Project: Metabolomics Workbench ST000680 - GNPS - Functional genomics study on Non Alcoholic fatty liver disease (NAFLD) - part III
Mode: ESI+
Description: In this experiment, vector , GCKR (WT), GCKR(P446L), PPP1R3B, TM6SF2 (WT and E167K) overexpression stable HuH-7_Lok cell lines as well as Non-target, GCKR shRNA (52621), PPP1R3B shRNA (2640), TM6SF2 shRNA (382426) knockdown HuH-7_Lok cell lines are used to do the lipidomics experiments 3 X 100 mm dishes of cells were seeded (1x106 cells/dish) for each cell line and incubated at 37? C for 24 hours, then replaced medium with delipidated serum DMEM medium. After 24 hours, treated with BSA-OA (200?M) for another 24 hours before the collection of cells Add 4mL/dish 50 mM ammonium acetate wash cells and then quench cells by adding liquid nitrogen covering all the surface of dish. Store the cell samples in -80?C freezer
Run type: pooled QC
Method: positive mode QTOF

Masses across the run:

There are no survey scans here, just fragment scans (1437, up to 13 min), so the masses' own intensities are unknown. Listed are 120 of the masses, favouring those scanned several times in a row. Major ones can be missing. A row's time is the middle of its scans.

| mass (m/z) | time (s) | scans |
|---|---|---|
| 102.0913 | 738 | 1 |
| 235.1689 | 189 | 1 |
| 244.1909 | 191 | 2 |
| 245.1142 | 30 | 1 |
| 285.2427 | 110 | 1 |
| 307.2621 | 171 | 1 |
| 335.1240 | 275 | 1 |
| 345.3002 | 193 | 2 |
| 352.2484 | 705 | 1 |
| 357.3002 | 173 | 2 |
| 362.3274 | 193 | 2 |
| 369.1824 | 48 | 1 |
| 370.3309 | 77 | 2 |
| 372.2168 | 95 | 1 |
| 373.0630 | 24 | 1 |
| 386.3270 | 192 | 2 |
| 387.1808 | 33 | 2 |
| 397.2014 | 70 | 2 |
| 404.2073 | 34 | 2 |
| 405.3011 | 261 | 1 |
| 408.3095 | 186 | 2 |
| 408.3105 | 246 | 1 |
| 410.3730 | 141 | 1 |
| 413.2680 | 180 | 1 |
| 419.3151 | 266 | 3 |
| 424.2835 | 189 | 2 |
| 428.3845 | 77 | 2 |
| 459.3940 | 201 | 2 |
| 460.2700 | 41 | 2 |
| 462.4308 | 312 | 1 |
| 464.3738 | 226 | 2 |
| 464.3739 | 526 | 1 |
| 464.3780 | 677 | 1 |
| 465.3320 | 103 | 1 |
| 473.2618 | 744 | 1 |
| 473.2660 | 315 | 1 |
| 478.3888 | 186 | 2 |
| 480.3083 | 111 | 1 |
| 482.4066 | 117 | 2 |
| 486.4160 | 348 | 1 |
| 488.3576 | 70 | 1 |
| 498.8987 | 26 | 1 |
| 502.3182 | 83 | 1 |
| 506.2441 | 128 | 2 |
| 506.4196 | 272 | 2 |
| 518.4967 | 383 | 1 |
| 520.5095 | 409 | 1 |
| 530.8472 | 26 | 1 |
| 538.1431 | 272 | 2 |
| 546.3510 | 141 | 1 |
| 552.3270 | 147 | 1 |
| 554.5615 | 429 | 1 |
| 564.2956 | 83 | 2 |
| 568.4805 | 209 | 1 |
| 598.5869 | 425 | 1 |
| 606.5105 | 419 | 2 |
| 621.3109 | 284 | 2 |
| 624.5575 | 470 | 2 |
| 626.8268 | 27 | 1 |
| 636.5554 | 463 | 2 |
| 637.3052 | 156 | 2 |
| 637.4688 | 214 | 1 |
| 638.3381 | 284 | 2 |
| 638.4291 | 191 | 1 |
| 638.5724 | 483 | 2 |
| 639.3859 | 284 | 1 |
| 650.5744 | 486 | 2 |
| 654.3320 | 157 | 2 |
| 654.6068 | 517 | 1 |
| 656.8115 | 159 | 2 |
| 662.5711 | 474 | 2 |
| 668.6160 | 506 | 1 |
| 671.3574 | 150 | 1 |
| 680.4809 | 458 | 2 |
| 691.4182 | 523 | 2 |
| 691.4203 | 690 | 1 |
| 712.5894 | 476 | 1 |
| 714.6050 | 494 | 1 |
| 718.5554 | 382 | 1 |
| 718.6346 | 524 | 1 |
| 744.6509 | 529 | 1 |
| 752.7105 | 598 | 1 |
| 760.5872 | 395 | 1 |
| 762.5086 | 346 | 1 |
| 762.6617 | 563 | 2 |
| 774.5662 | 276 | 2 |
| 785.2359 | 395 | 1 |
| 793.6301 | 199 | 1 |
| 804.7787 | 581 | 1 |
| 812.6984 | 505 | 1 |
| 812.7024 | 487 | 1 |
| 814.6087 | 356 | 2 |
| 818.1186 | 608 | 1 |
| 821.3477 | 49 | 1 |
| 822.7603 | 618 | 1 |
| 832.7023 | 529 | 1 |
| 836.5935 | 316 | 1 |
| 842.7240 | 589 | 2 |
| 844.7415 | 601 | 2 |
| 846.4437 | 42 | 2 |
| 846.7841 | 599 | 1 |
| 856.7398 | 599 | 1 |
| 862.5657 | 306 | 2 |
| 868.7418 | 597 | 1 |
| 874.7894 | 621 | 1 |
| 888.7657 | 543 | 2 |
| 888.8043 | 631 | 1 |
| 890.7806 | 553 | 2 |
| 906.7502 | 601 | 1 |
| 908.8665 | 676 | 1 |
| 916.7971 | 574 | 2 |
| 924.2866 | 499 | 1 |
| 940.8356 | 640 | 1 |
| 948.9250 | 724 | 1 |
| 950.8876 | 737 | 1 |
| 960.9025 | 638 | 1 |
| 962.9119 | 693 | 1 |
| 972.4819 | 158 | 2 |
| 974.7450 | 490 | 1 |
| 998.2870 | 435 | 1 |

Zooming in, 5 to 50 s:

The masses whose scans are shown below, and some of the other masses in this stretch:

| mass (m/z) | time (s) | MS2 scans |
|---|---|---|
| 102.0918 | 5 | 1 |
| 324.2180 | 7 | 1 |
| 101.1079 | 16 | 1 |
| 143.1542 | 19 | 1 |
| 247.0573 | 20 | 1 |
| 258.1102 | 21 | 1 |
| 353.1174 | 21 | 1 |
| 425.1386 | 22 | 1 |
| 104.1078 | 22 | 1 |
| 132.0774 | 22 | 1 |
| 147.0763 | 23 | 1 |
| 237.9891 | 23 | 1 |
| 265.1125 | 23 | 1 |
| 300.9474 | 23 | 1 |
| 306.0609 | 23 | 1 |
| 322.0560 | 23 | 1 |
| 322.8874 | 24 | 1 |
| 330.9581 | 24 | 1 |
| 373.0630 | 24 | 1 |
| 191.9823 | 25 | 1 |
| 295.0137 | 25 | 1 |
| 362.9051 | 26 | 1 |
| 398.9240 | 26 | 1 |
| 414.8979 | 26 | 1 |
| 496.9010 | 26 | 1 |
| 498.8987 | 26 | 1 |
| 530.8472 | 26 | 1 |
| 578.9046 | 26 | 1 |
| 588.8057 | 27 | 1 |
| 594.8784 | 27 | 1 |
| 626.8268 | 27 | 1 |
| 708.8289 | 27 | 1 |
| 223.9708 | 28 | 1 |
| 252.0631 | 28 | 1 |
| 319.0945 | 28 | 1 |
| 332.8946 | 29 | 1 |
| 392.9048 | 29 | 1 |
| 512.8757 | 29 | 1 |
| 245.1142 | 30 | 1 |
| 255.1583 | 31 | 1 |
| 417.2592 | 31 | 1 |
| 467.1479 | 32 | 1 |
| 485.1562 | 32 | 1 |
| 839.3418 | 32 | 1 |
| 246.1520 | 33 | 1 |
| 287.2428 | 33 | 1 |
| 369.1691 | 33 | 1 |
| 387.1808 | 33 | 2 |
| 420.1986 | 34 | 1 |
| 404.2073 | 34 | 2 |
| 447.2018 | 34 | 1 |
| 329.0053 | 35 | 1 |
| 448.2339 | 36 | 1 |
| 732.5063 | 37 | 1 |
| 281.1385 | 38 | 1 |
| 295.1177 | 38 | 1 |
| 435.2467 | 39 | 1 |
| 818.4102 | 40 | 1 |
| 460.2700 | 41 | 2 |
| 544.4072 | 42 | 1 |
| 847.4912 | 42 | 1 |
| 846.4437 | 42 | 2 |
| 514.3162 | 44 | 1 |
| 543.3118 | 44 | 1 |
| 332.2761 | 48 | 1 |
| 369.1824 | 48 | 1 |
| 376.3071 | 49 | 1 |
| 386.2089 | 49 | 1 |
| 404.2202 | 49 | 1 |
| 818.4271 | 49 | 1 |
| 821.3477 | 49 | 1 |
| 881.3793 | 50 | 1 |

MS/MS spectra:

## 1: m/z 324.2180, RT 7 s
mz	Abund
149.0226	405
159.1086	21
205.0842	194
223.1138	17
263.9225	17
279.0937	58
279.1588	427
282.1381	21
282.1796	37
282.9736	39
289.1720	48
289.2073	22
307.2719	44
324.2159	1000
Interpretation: Tentative composition C18H30NO4+. The call may need more than this one scan.
Chance of each structure for C18H26O4 [M+NH4]+:
- Dipentyl phthalate, CCCCCOC(=O)c1ccccc1C(=O)OCCCCC: 0.24
- other: 0.76
Assigned peaks:
- 149.0226 C8H5O3+
- 279.1588 C16H23O4+ loss of C2H7N
- 324.2159 C18H30NO4+ (precursor)

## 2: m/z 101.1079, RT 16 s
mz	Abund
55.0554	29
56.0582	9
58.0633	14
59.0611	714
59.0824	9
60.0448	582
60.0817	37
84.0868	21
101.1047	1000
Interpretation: Precursor loses C3H6 to 59.0611. Fragments with one fitting formula: 60.0817 C3H10N+, 59.0611 C2H7N2+. No confident formula. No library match.

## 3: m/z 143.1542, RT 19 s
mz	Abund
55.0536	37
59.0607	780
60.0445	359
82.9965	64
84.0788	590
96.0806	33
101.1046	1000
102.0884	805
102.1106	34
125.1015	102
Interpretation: Fragments with one fitting formula: 59.0607 C2H7N2+. No confident formula. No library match.

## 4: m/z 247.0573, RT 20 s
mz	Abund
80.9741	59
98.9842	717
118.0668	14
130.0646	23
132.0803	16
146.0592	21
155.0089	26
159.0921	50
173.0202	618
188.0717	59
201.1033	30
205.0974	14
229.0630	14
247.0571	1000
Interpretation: [M+H]+ of C6H15O8P; best candidate, uncertain: glycero-3-phospho-(1'-glycerol), O=P(O)(OCC(O)CO)OCC(O)CO.
Chance of each structure for C6H15O8P [M+H]+:
- glycero-3-phospho-(1'-glycerol), O=P(O)(OCC(O)CO)OCC(O)CO: 0.50
- bis(1,3-dihydroxypropan-2-yl) hydrogen phosphate, O=P(O)(OC(CO)CO)OC(CO)CO: 0.15
- other: 0.35
Assigned peaks:
- 80.9741 H2O3P+
- 98.9842 H4O4P+
- 173.0202 C3H10O6P+ loss of C3H6O2
- 247.0571 C6H16O8P+ (precursor)

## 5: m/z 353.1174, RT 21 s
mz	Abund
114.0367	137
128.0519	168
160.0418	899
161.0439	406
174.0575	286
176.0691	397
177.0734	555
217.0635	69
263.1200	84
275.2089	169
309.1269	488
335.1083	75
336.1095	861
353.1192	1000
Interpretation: [M+H]+ of C16H20N2O5S; best candidate, uncertain: Benzylpenicilloic acid, CC1(C)SC(C(NC(=O)Cc2ccccc2)C(=O)O)NC1C(=O)O. Likely class: Carboxylic acids and derivatives. This scan alone may not settle the call.
Chance of each structure for C16H20N2O5S [M+H]+:
- Benzylpenicilloic acid, CC1(C)SC(C(NC(=O)Cc2ccccc2)C(=O)O)NC1C(=O)O: 0.62
- CC1(C)C(C(=O)O)N2C(=O)C(NC(=O)Cc3ccccc3)C2[SH]1O: 0.06
- other: 0.32
Assigned peaks:
- 114.0367 C5H8NS+
- 128.0519 C6H10NS+
- 160.0418 C6H10NO2S+
- 174.0575 C7H12NO2S+
- 177.0734 C11H13S+
- 217.0635 C8H13N2O3S+
- 263.1200 C14H19N2OS+ loss of C2H2O4
- 309.1269 C15H21N2O3S+ loss of CO2
- 335.1083 C16H19N2O4S+ loss of H2O
- 353.1192 C16H21N2O5S+ (precursor)

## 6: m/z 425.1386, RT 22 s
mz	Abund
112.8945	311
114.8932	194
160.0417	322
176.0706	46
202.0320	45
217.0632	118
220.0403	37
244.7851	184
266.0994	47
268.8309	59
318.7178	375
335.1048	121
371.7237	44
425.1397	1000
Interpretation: Tentative composition C19H25N2O7S+.

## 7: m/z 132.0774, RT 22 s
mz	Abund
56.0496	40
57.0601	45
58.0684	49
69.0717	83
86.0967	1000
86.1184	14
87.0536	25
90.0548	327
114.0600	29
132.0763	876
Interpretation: Ion formula C4H10N3O2+; adduct and structure open.

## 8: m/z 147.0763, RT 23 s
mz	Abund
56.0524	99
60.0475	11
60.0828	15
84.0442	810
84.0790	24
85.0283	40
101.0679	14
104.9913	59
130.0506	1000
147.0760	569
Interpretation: [M+H]+ of C5H10N2O3, probably Glutamine, NC(=O)CCC(N)C(=O)O.
Chance of each structure for C5H10N2O3 [M+H]+:
- Glutamine, NC(=O)CCC(N)C(=O)O: 0.90
- other: 0.10
Assigned peaks:
- 84.0442 C4H6NO+ loss of CH5NO2
- 130.0506 C5H8NO3+ loss of NH3
- 147.0760 C5H11N2O3+ (precursor)

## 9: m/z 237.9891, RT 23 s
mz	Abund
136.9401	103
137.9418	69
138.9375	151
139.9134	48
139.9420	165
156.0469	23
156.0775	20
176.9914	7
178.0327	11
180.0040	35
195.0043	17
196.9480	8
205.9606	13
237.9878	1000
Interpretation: Reads as inorganic or metal-containing ion.

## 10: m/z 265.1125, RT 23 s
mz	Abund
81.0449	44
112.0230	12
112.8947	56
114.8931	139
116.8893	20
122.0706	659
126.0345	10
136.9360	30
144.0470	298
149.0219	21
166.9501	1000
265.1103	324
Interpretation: Ion formula C12H17N4OS+; adduct and structure open.

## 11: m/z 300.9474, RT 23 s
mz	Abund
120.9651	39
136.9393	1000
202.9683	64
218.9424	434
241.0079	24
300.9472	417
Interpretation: Reads as inorganic or metal-containing ion.

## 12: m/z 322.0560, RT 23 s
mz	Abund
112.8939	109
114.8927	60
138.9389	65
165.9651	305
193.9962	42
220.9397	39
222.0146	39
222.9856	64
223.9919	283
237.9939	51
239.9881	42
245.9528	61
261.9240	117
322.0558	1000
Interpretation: Reads as inorganic or metal-containing ion.

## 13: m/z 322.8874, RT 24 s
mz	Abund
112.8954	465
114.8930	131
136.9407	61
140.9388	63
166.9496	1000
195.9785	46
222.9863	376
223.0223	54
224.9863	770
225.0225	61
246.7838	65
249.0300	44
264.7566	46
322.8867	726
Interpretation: Reads as inorganic or metal-containing ion.

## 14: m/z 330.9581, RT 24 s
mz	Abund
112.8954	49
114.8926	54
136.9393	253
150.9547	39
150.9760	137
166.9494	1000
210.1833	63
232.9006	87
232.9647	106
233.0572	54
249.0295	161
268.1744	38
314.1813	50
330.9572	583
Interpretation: Reads as inorganic or metal-containing ion.

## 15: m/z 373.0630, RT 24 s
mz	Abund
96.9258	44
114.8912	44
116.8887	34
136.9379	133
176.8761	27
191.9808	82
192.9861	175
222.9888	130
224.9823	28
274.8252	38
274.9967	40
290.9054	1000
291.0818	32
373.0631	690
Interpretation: Reads as inorganic or metal-containing ion.

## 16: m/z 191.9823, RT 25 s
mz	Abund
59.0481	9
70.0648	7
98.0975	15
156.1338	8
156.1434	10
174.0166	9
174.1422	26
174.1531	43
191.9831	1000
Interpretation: No confident formula. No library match.

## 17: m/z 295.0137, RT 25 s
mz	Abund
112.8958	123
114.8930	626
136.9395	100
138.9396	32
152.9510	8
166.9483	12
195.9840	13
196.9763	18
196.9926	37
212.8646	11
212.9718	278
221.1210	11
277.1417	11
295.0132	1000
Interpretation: Reads as inorganic or metal-containing ion.

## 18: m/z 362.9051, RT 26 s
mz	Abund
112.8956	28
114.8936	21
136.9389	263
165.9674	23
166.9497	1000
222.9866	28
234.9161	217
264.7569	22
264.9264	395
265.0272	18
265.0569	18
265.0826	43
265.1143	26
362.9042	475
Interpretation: Reads as inorganic or metal-containing ion.

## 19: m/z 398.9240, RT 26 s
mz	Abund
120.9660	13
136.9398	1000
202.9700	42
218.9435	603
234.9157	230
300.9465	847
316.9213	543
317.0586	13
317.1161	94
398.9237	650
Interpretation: Reads as inorganic or metal-containing ion.

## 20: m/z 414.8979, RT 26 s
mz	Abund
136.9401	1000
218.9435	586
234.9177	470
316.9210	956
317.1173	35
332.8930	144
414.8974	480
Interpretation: Reads as inorganic or metal-containing ion.

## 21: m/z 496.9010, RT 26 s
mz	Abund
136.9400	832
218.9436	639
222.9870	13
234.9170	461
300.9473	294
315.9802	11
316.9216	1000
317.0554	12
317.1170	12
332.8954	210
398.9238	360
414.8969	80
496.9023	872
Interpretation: Reads as inorganic or metal-containing ion.

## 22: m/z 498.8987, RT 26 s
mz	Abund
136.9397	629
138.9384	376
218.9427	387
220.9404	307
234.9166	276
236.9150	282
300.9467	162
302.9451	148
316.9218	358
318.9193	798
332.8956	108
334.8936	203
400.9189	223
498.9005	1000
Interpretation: Reads as salt cluster ion.

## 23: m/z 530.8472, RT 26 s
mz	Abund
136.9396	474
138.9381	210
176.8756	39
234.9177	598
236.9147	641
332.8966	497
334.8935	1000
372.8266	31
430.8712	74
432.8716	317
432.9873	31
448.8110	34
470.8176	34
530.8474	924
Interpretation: Reads as inorganic or metal-containing ion.

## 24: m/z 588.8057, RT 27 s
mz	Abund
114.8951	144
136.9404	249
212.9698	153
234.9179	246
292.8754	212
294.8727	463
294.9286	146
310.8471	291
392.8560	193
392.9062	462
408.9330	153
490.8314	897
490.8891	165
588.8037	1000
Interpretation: Reads as inorganic or metal-containing ion.

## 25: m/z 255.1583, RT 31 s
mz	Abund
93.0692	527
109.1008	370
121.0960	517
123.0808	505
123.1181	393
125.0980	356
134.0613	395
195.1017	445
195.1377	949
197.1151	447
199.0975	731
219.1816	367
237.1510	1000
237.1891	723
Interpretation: Precursor loses HCl to 219.1816, C2H4O2 to 195.1377, C6H10O4 to 109.1008. Fragments with one fitting formula: 109.1008 C8H13+. No confident formula. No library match.

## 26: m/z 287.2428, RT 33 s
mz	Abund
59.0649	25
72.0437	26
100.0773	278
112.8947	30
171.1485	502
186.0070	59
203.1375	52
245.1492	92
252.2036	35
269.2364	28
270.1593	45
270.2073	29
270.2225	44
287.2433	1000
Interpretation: C14H31N4O2+; most likely C14H30N4O2 as [M+H]+. No structure assigned. This scan alone may not settle the call.
Chance of each structure for C14H30N4O2 [M+H]+:
- N1,N12-Diacetylspermine, CC(=O)NCCCNCCCCNCCCNC(C)=O: 0.51
- other: 0.49
Assigned peaks:
- 72.0437 C3H6NO+
- 171.1485 C9H19N2O+
- 287.2433 C14H31N4O2+ (precursor)

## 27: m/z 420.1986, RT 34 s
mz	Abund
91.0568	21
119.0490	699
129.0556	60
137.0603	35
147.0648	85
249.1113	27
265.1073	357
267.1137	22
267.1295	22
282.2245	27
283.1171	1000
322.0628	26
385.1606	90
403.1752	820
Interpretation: Candidate ion formulas, none certain: C20H31NNaO7+, score 0.17. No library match.

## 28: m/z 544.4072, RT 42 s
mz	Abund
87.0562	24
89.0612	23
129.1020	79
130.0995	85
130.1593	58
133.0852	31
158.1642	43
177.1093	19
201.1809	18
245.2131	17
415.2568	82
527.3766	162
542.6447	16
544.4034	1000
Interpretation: Tentative composition C26H58NO10+. The call may need more than this one scan.
Assigned peaks:
- 133.0852 C6H13O3+
- 245.2131 C17H27N+•
- 527.3766 C26H55O10+ loss of NH3
- 544.4034 C26H58NO10+ (precursor)

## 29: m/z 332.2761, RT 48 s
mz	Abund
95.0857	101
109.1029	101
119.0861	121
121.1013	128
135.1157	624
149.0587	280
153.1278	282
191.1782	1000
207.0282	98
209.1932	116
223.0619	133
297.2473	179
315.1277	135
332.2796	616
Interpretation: Reads as metal adduct ion. This scan alone may not settle the call.

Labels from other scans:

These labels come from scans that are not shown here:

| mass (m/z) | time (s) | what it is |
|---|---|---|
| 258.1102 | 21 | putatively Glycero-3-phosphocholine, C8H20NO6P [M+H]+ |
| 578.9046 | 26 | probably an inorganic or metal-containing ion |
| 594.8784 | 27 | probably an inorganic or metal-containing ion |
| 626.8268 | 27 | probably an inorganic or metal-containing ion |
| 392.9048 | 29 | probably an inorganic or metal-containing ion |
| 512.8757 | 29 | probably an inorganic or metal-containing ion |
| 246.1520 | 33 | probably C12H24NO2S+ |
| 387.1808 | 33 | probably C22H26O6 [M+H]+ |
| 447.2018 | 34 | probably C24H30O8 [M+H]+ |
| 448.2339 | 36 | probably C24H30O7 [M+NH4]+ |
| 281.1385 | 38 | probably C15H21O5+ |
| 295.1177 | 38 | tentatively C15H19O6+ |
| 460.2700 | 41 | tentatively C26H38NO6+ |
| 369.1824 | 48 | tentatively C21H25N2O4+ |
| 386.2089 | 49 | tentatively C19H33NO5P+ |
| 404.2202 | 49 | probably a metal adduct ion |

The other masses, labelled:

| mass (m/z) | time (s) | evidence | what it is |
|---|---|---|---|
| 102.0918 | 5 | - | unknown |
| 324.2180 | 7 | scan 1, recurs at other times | tentatively C18H30NO4+ (perhaps background, or a peak's tail) |
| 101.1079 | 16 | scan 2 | unknown |
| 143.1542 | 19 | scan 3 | unknown |
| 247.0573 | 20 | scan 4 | tentatively glycero-3-phospho-(1'-glycerol), C6H15O8P [M+H]+ |
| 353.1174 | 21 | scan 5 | tentatively Benzylpenicilloic acid, C16H20N2O5S [M+H]+ |
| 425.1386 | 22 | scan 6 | tentatively C19H25N2O7S+ |
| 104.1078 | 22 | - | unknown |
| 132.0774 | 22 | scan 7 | probably C4H10N3O2+ |
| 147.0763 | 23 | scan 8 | likely Glutamine, C5H10N2O3 [M+H]+ |
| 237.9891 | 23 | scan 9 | probably an inorganic or metal-containing ion |
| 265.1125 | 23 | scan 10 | probably C12H17N4OS+ |
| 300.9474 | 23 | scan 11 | probably an inorganic or metal-containing ion |
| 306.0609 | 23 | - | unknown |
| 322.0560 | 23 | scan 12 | probably an inorganic or metal-containing ion |
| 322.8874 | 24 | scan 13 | probably an inorganic or metal-containing ion |
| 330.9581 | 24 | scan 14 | probably an inorganic or metal-containing ion |
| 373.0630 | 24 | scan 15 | probably an inorganic or metal-containing ion |
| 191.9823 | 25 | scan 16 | unknown |
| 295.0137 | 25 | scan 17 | probably an inorganic or metal-containing ion |
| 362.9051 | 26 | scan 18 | probably an inorganic or metal-containing ion |
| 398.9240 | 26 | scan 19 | probably an inorganic or metal-containing ion |
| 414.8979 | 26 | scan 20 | probably an inorganic or metal-containing ion |
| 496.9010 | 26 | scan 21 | probably an inorganic or metal-containing ion |
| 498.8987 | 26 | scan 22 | probably a salt cluster ion |
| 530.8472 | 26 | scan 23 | probably an inorganic or metal-containing ion |
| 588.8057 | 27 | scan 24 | probably an inorganic or metal-containing ion |
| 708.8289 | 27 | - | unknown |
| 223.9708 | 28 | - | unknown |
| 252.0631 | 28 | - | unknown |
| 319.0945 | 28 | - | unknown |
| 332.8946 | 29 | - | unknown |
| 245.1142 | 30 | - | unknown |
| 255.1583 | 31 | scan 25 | unknown |
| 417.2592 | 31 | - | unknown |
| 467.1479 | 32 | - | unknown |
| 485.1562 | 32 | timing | probably [M+K]+ of the molecule that gives 447.2018 (C24H30O8) |
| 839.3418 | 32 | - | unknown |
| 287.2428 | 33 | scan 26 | probably C14H30N4O2 [M+H]+ |
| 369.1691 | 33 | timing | probably [M+H-H2O]+ of the molecule that gives 387.1808 (C22H26O6) |
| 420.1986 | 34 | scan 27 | unknown |
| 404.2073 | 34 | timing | probably [M+NH4]+ of the molecule that gives 387.1808 (C22H26O6) |
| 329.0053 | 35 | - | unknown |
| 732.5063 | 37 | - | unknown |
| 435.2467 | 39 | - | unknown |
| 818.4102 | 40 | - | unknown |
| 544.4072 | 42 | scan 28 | tentatively C26H58NO10+ |
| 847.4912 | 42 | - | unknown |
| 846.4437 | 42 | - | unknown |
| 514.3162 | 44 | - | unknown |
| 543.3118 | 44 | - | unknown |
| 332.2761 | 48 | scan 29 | probably a metal adduct ion |
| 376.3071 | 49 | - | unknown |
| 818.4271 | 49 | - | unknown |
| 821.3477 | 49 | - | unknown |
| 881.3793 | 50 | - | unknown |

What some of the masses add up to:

- At 33 s, 3 masses probably come from one molecule, C22H26O6: 387.1808 [M+H]+, 404.2073 [M+NH4]+ and 369.1691 [M+H-H2O]+.
- At 34 s, 2 masses probably come from one molecule, C24H30O8: 447.2018 [M+H]+ and 485.1562 [M+K]+.